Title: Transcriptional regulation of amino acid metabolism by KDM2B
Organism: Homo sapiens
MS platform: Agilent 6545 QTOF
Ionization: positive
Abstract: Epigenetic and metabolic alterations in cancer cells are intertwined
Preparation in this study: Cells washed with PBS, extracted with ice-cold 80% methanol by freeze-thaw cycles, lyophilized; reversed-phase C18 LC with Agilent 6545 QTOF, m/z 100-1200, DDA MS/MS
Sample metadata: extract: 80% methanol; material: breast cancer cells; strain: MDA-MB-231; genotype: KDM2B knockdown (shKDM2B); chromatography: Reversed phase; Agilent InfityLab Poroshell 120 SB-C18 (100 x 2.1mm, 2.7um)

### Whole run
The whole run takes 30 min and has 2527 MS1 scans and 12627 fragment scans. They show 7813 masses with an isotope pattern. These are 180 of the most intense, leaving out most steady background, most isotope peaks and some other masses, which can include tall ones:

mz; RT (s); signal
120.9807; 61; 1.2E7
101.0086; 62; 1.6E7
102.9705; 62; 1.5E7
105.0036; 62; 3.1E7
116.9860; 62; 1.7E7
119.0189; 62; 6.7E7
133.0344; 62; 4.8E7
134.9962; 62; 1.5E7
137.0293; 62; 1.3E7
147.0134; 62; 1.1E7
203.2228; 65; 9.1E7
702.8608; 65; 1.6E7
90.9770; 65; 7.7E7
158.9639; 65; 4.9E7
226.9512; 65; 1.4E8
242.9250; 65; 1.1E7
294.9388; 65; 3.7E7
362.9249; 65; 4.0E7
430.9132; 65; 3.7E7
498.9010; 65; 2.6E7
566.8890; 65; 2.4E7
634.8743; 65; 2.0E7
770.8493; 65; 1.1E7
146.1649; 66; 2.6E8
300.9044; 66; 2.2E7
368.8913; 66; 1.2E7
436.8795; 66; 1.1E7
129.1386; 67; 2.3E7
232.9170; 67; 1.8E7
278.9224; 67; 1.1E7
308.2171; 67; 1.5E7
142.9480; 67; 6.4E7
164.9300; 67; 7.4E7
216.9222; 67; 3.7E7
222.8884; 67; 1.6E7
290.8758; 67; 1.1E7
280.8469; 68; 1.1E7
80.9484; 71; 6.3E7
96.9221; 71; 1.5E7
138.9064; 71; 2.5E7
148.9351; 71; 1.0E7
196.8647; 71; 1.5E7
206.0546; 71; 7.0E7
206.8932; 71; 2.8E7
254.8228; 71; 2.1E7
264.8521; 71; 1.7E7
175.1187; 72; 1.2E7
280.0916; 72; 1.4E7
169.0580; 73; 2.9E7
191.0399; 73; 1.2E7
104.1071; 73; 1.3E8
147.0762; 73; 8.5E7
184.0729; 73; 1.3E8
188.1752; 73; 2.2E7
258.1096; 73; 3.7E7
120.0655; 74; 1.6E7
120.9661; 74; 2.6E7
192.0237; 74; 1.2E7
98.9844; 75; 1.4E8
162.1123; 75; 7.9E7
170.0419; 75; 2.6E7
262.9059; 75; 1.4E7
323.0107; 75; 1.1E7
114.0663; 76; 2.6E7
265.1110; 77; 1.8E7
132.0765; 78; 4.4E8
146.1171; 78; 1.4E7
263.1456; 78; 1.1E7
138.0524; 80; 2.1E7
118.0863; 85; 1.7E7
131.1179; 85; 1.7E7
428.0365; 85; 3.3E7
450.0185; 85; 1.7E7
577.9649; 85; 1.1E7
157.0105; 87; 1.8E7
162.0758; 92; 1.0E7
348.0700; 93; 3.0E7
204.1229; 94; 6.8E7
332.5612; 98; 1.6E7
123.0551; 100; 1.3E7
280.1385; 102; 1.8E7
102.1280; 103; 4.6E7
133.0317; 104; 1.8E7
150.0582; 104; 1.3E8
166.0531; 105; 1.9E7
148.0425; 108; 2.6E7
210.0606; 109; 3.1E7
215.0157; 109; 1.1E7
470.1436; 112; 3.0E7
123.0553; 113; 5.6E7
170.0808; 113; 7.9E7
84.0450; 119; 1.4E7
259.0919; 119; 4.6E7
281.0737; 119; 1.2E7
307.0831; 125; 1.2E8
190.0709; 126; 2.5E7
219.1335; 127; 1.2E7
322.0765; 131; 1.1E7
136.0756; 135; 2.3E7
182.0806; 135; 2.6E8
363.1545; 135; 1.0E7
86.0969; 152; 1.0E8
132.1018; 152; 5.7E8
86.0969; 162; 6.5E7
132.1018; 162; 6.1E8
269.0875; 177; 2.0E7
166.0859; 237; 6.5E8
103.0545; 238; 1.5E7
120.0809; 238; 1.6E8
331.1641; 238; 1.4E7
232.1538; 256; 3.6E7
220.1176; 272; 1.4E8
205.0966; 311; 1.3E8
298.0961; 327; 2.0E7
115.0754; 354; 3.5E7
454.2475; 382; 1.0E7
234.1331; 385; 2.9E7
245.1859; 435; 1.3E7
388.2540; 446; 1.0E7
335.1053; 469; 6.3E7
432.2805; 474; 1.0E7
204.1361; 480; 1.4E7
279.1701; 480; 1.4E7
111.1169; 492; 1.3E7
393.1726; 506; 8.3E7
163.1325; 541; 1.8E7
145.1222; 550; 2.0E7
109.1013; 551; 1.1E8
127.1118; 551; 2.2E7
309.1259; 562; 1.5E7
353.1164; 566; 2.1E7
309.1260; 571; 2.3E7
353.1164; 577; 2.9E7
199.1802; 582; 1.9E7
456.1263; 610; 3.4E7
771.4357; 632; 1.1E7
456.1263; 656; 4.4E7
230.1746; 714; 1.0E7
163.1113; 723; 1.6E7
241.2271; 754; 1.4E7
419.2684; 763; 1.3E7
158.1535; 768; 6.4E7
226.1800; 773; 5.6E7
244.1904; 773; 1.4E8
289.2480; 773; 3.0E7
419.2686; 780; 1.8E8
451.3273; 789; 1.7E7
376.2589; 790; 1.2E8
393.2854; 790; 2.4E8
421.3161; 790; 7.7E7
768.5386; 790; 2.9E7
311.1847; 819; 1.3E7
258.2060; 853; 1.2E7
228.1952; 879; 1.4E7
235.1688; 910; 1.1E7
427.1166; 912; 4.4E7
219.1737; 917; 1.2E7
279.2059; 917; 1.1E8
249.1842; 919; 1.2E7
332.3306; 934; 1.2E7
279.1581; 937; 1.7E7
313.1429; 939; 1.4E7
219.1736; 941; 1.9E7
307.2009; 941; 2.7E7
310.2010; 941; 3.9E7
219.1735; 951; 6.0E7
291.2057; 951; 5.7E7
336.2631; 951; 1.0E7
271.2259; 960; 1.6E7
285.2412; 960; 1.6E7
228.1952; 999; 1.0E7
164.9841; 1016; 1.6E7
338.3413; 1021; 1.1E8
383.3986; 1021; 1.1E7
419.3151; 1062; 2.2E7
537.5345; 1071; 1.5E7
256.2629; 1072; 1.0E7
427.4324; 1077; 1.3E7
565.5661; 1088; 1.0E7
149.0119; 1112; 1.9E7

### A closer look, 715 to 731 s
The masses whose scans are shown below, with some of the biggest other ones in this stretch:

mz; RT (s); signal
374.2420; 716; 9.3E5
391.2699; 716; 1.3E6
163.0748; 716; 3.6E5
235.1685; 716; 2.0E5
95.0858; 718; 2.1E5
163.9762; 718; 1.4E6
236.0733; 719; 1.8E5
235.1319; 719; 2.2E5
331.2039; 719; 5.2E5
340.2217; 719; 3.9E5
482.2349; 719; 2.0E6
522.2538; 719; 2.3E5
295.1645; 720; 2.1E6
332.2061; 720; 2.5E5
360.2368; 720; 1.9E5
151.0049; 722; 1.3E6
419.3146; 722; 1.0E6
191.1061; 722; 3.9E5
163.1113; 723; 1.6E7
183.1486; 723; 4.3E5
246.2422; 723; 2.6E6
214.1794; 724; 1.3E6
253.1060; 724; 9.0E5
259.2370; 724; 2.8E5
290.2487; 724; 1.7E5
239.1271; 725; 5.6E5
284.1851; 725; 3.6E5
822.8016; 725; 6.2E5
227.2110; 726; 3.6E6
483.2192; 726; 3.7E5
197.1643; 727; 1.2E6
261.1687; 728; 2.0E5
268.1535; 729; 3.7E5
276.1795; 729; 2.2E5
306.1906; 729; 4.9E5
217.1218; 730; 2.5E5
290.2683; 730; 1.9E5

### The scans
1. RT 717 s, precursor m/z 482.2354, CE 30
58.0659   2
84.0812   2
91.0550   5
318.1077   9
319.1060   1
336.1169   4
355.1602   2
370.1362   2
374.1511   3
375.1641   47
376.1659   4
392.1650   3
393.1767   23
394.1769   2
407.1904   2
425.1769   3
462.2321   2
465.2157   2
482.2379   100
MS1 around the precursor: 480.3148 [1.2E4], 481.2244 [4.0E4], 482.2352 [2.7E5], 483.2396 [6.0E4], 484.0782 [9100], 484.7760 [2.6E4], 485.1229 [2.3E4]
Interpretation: Ion formula probably C26H30F2N5O2+. Confidence 0.61.
Chance of each structure for C26H29F2N5O2 [M+H]+:
CC1CN(c2c(F)c(N)c3c(=O)c(C(=O)NCc4ccccc4)cn(C4CC4)c3c2F)CC(C)N1 (in silico) 0.16
something else 0.84
Peaks:
482.2379 C26H30F2N5O2+ precursor
407.1904 C23H24FN4O2+ (C3H6FN lost)
393.1767 C22H21F2N5+•
370.1362 C20H18F2N3O2+

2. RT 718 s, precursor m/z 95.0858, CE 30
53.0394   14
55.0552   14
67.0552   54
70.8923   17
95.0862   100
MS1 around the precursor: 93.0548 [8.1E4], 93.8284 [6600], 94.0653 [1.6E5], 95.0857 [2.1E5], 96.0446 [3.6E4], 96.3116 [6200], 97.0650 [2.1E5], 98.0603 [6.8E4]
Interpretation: The ion is C7H11+. This scan alone may not settle the call. Confidence 0.95.
Chance of each structure for C7H12O [M+H-H2O]+:
2E,4Z-Heptadien-1-ol, CCC=CC=CCO 0.11
something else 0.89
Peaks:
95.0862 C7H11+ precursor
67.0552 C5H7+ (C2H4 lost)
55.0552 C4H7+ (C3H4 lost)
53.0394 C4H5+ (C3H6 lost)

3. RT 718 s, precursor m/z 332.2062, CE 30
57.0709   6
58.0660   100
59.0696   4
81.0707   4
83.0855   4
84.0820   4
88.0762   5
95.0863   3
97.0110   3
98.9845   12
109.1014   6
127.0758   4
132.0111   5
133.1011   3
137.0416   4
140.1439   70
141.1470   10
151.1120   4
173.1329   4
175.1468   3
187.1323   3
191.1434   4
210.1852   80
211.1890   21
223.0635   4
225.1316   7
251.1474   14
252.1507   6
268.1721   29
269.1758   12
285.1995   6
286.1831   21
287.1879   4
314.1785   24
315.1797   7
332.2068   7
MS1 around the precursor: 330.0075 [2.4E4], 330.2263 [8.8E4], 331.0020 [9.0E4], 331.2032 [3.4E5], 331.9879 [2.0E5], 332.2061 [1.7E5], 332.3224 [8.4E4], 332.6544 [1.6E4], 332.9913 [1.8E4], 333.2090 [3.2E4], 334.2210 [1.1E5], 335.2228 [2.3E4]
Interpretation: Ion formula probably C16H30NO6+. This spectrum alone may not be enough to confirm it. Confidence 0.57. The spectrum may be mixed.
Peaks:
332.2068 C16H30NO6+ precursor
210.1852 C13H24NO+
173.1329 C13H17+
151.1120 C10H15O+
109.1014 C8H13+
81.0707 C6H9+
57.0709 C4H9+

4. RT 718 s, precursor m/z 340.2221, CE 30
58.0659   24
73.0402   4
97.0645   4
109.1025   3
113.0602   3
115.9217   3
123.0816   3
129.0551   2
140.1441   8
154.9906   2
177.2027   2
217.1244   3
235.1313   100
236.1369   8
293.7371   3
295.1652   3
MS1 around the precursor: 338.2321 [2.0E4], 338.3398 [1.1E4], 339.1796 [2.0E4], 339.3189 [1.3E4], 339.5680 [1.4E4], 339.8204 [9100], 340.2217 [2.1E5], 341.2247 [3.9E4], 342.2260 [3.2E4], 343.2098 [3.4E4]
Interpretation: Formula C17H29N3O4 ([M+H]+), rings plus double bonds: 5. No structure assigned.
Peaks:
235.1313 C12H17N3O2+•
140.1441 C9H18N+
97.0645 C6H9O+
73.0402 C2H5N2O+
58.0659 C3H8N+

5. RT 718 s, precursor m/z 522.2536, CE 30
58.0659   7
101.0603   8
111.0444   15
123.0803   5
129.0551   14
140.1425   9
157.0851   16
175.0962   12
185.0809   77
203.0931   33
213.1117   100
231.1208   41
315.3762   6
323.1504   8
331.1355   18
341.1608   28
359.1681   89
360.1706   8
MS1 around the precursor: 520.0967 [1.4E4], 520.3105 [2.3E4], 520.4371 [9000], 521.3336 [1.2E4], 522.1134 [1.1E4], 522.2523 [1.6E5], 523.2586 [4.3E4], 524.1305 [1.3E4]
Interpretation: Fragments with one fitting formula: 129.0551 C6H9O3+, 111.0444 C6H7O2+, 101.0603 C5H9O2+, 58.0659 C3H8N+. Formula: undetermined. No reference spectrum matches.

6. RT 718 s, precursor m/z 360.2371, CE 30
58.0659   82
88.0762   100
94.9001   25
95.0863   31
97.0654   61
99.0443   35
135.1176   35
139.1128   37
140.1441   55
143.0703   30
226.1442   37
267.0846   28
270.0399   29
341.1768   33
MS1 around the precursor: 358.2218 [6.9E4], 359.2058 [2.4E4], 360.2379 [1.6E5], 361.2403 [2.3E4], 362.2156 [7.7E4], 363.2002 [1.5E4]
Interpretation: Ion formula probably C18H34NO6+. This scan alone may not settle the call. Confidence 0.85.
Peaks:
226.1442 C12H20NO3+
143.0703 C7H11O3+
140.1441 C9H18N+
139.1128 C9H15O+
135.1176 C10H15+
99.0443 C5H7O2+
97.0654 C6H9O+
95.0863 C7H11+
88.0762 C4H10NO+
58.0659 C3H8N+

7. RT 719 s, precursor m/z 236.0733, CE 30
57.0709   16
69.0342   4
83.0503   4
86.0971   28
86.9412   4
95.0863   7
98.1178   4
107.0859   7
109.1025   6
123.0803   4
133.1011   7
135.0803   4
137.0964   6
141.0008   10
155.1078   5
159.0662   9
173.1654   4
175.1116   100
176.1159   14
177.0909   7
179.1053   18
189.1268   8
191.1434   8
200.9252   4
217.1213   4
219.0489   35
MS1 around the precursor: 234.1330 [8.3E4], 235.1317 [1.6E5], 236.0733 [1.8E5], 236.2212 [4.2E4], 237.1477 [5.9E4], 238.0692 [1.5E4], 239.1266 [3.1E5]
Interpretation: The ion is C12H14NO2S+. Another ion of the same compound would help confirm this.

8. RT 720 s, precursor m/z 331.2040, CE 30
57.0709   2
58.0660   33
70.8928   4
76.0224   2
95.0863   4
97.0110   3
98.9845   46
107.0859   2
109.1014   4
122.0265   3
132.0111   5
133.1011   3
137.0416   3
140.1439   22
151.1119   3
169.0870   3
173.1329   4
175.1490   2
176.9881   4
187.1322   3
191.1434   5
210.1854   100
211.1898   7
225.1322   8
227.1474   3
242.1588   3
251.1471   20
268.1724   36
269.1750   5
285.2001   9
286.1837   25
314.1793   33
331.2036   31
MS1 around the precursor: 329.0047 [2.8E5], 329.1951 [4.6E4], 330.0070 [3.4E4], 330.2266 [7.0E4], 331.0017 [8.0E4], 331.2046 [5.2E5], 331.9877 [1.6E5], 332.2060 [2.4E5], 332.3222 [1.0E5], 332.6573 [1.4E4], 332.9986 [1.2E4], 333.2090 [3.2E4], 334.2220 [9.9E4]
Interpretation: Losses from the precursor: NH3 to 314.1793, CH3NO to 286.1837. Fragments with one fitting formula: 140.1439 C9H18N+. Formula: undetermined. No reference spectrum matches.

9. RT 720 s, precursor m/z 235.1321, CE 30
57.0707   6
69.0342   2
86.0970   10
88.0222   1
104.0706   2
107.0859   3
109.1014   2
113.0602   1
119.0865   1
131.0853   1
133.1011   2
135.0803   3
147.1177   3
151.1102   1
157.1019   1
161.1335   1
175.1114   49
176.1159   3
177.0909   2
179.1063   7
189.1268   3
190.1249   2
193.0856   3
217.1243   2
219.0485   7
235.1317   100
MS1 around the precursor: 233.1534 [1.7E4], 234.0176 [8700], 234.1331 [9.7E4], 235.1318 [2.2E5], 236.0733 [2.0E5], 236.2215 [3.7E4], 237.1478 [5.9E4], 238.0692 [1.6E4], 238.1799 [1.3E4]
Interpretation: Comes out with scan 4, whose fragments include this mass, so it may be a piece formed before the scan. Without that clue: Losses from the precursor: C2H4O2 to 175.1114. Fragments with one fitting formula: 147.1177 C11H15+, 107.0859 C8H11+, 86.0970 C5H12N+, 57.0707 C4H9+. Formula: undetermined. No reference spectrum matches.

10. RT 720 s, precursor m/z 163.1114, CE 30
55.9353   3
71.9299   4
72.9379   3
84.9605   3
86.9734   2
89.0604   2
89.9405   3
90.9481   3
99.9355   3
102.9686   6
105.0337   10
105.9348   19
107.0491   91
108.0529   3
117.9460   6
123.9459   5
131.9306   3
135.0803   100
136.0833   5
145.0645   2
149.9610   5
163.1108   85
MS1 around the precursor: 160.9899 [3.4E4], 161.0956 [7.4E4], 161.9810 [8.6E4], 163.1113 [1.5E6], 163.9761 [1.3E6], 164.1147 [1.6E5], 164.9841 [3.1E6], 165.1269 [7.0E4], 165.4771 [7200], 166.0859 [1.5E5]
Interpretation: Likely inorganic or metal-containing ion. This scan alone may not settle the call. Confidence 0.78.

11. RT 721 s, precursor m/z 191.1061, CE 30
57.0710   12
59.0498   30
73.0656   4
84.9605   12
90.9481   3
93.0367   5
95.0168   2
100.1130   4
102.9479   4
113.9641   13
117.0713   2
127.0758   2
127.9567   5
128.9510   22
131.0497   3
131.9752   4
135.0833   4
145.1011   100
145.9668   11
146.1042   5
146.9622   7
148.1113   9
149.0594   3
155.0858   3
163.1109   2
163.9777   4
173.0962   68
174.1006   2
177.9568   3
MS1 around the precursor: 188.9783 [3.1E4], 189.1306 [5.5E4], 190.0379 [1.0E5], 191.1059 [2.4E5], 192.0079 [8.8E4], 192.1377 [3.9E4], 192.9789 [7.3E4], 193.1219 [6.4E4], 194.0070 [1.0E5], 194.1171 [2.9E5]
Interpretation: The ion is C12H15O2+. Confidence 1.00.
Chance of each structure for C12H14O2 [M+H]+:
Butylphthalide, CCCCC1OC(=O)c2ccccc21 0.26
3,4-dimethyl-5-phenyloxolan-2-one, CC1C(=O)OC(c2ccccc2)C1C 0.03
something else 0.71
Peaks:
173.0962 C12H13O+ (H2O lost)
145.1011 C11H13+ (CH2O2 lost)
59.0498 C3H7O+
57.0710 C4H9+

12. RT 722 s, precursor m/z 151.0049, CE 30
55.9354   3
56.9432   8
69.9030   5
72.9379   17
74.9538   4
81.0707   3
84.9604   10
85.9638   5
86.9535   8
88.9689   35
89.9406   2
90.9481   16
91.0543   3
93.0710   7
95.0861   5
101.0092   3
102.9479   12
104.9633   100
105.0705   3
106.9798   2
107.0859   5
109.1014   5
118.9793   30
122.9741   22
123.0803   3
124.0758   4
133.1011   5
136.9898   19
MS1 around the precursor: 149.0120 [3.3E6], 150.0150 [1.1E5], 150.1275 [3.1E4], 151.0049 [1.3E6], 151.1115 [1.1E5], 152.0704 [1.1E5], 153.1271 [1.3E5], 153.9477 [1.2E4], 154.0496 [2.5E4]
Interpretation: Likely inorganic or metal-containing ion. Confidence 0.80.

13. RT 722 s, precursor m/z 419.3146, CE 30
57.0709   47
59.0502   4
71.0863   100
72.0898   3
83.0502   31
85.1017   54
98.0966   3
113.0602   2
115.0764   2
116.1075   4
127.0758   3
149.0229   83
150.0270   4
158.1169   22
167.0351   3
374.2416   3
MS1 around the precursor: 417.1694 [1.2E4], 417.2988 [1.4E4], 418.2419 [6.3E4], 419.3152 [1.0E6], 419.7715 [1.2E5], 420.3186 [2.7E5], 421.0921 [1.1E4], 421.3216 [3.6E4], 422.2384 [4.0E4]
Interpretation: The ion is C26H43O4+. This scan alone may not settle the call. Confidence 0.93.
Chance of each structure for C26H42O4 [M+H]+:
Diisononyl phthalate, CC(C)CCCCCCOC(=O)c1ccccc1C(=O)OCCCCCCC(C)C 0.07
Octyl decyl phthalate, CCCCCCCCCCOC(=O)c1ccccc1C(=O)OCCCCCCCC 0.03
Maxacalcitol, C=C1C(=CC=C2CCCC3(C)C2CCC3C(C)OCCC(C)(C)O)CC(O)CC1O 0.03
something else 0.87
Peaks:
149.0229 C8H5O3+
85.1017 C6H13+
83.0502 C5H7O+
71.0863 C5H11+
57.0709 C4H9+

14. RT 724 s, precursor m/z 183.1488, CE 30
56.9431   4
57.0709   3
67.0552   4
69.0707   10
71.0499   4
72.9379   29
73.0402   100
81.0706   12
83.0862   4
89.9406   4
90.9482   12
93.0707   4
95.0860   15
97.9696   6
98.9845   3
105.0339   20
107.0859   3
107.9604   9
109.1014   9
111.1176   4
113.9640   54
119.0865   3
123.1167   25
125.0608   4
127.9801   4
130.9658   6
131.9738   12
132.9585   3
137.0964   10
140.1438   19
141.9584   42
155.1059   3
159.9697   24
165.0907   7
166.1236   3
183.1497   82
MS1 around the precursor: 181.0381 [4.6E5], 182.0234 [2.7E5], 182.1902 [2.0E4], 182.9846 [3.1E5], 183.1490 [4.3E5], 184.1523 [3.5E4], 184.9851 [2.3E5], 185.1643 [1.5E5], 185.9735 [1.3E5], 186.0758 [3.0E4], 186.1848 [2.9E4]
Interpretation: Ion formula probably C10H19N2O+.

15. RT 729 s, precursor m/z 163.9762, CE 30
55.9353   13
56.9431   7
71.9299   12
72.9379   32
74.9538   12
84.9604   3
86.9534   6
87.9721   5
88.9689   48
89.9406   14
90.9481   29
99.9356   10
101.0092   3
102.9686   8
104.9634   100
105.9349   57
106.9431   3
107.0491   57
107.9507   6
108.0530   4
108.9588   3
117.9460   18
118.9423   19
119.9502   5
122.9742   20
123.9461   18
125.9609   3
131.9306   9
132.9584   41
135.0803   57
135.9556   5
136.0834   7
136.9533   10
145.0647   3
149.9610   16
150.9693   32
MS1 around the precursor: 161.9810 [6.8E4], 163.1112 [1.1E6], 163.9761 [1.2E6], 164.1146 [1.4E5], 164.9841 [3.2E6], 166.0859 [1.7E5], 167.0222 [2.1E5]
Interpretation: Likely inorganic or metal-containing ion. Confidence 0.80.

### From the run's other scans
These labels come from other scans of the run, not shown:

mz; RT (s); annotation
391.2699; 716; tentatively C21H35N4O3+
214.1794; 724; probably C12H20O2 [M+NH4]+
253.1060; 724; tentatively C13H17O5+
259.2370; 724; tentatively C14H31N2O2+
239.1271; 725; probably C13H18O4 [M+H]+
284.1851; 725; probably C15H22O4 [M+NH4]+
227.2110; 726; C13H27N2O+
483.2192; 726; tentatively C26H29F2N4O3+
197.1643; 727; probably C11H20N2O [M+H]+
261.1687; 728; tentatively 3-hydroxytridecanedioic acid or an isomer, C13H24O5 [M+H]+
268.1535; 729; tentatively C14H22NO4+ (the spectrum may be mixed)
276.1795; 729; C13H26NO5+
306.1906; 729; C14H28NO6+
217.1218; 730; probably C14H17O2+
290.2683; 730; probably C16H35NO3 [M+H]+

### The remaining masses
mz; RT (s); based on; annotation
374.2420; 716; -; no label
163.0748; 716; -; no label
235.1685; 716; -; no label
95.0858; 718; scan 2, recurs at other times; probably C7H11+ (perhaps background, or a peak's tail)
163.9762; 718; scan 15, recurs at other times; probably an inorganic or metal-containing ion (perhaps background, or a peak's tail)
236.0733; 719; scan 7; probably C12H14NO2S+
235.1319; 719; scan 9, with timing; probably an in-source fragment of the molecule that gives 340.2217 (C17H29N3O4)
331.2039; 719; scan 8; no label
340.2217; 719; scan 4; probably C17H29N3O4 [M+H]+
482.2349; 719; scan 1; tentatively C26H30F2N5O2+
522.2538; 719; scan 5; no label
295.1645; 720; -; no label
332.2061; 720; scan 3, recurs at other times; tentatively C16H30NO6+ (the spectrum may be mixed) (perhaps background, or a peak's tail)
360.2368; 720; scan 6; tentatively C18H34NO6+
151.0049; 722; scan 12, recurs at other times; probably an inorganic or metal-containing ion (perhaps background, or a peak's tail)
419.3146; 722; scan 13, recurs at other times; probably C26H43O4+ (perhaps background, or a peak's tail)
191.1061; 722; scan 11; C12H15O2+
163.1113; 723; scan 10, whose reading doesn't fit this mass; no label
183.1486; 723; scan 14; tentatively C10H19N2O+
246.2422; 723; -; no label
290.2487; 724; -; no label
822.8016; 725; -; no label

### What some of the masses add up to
- At 719 s, 2 masses probably come from one molecule, C17H29N3O4: 340.2217 [M+H]+ and 235.1319 fragment.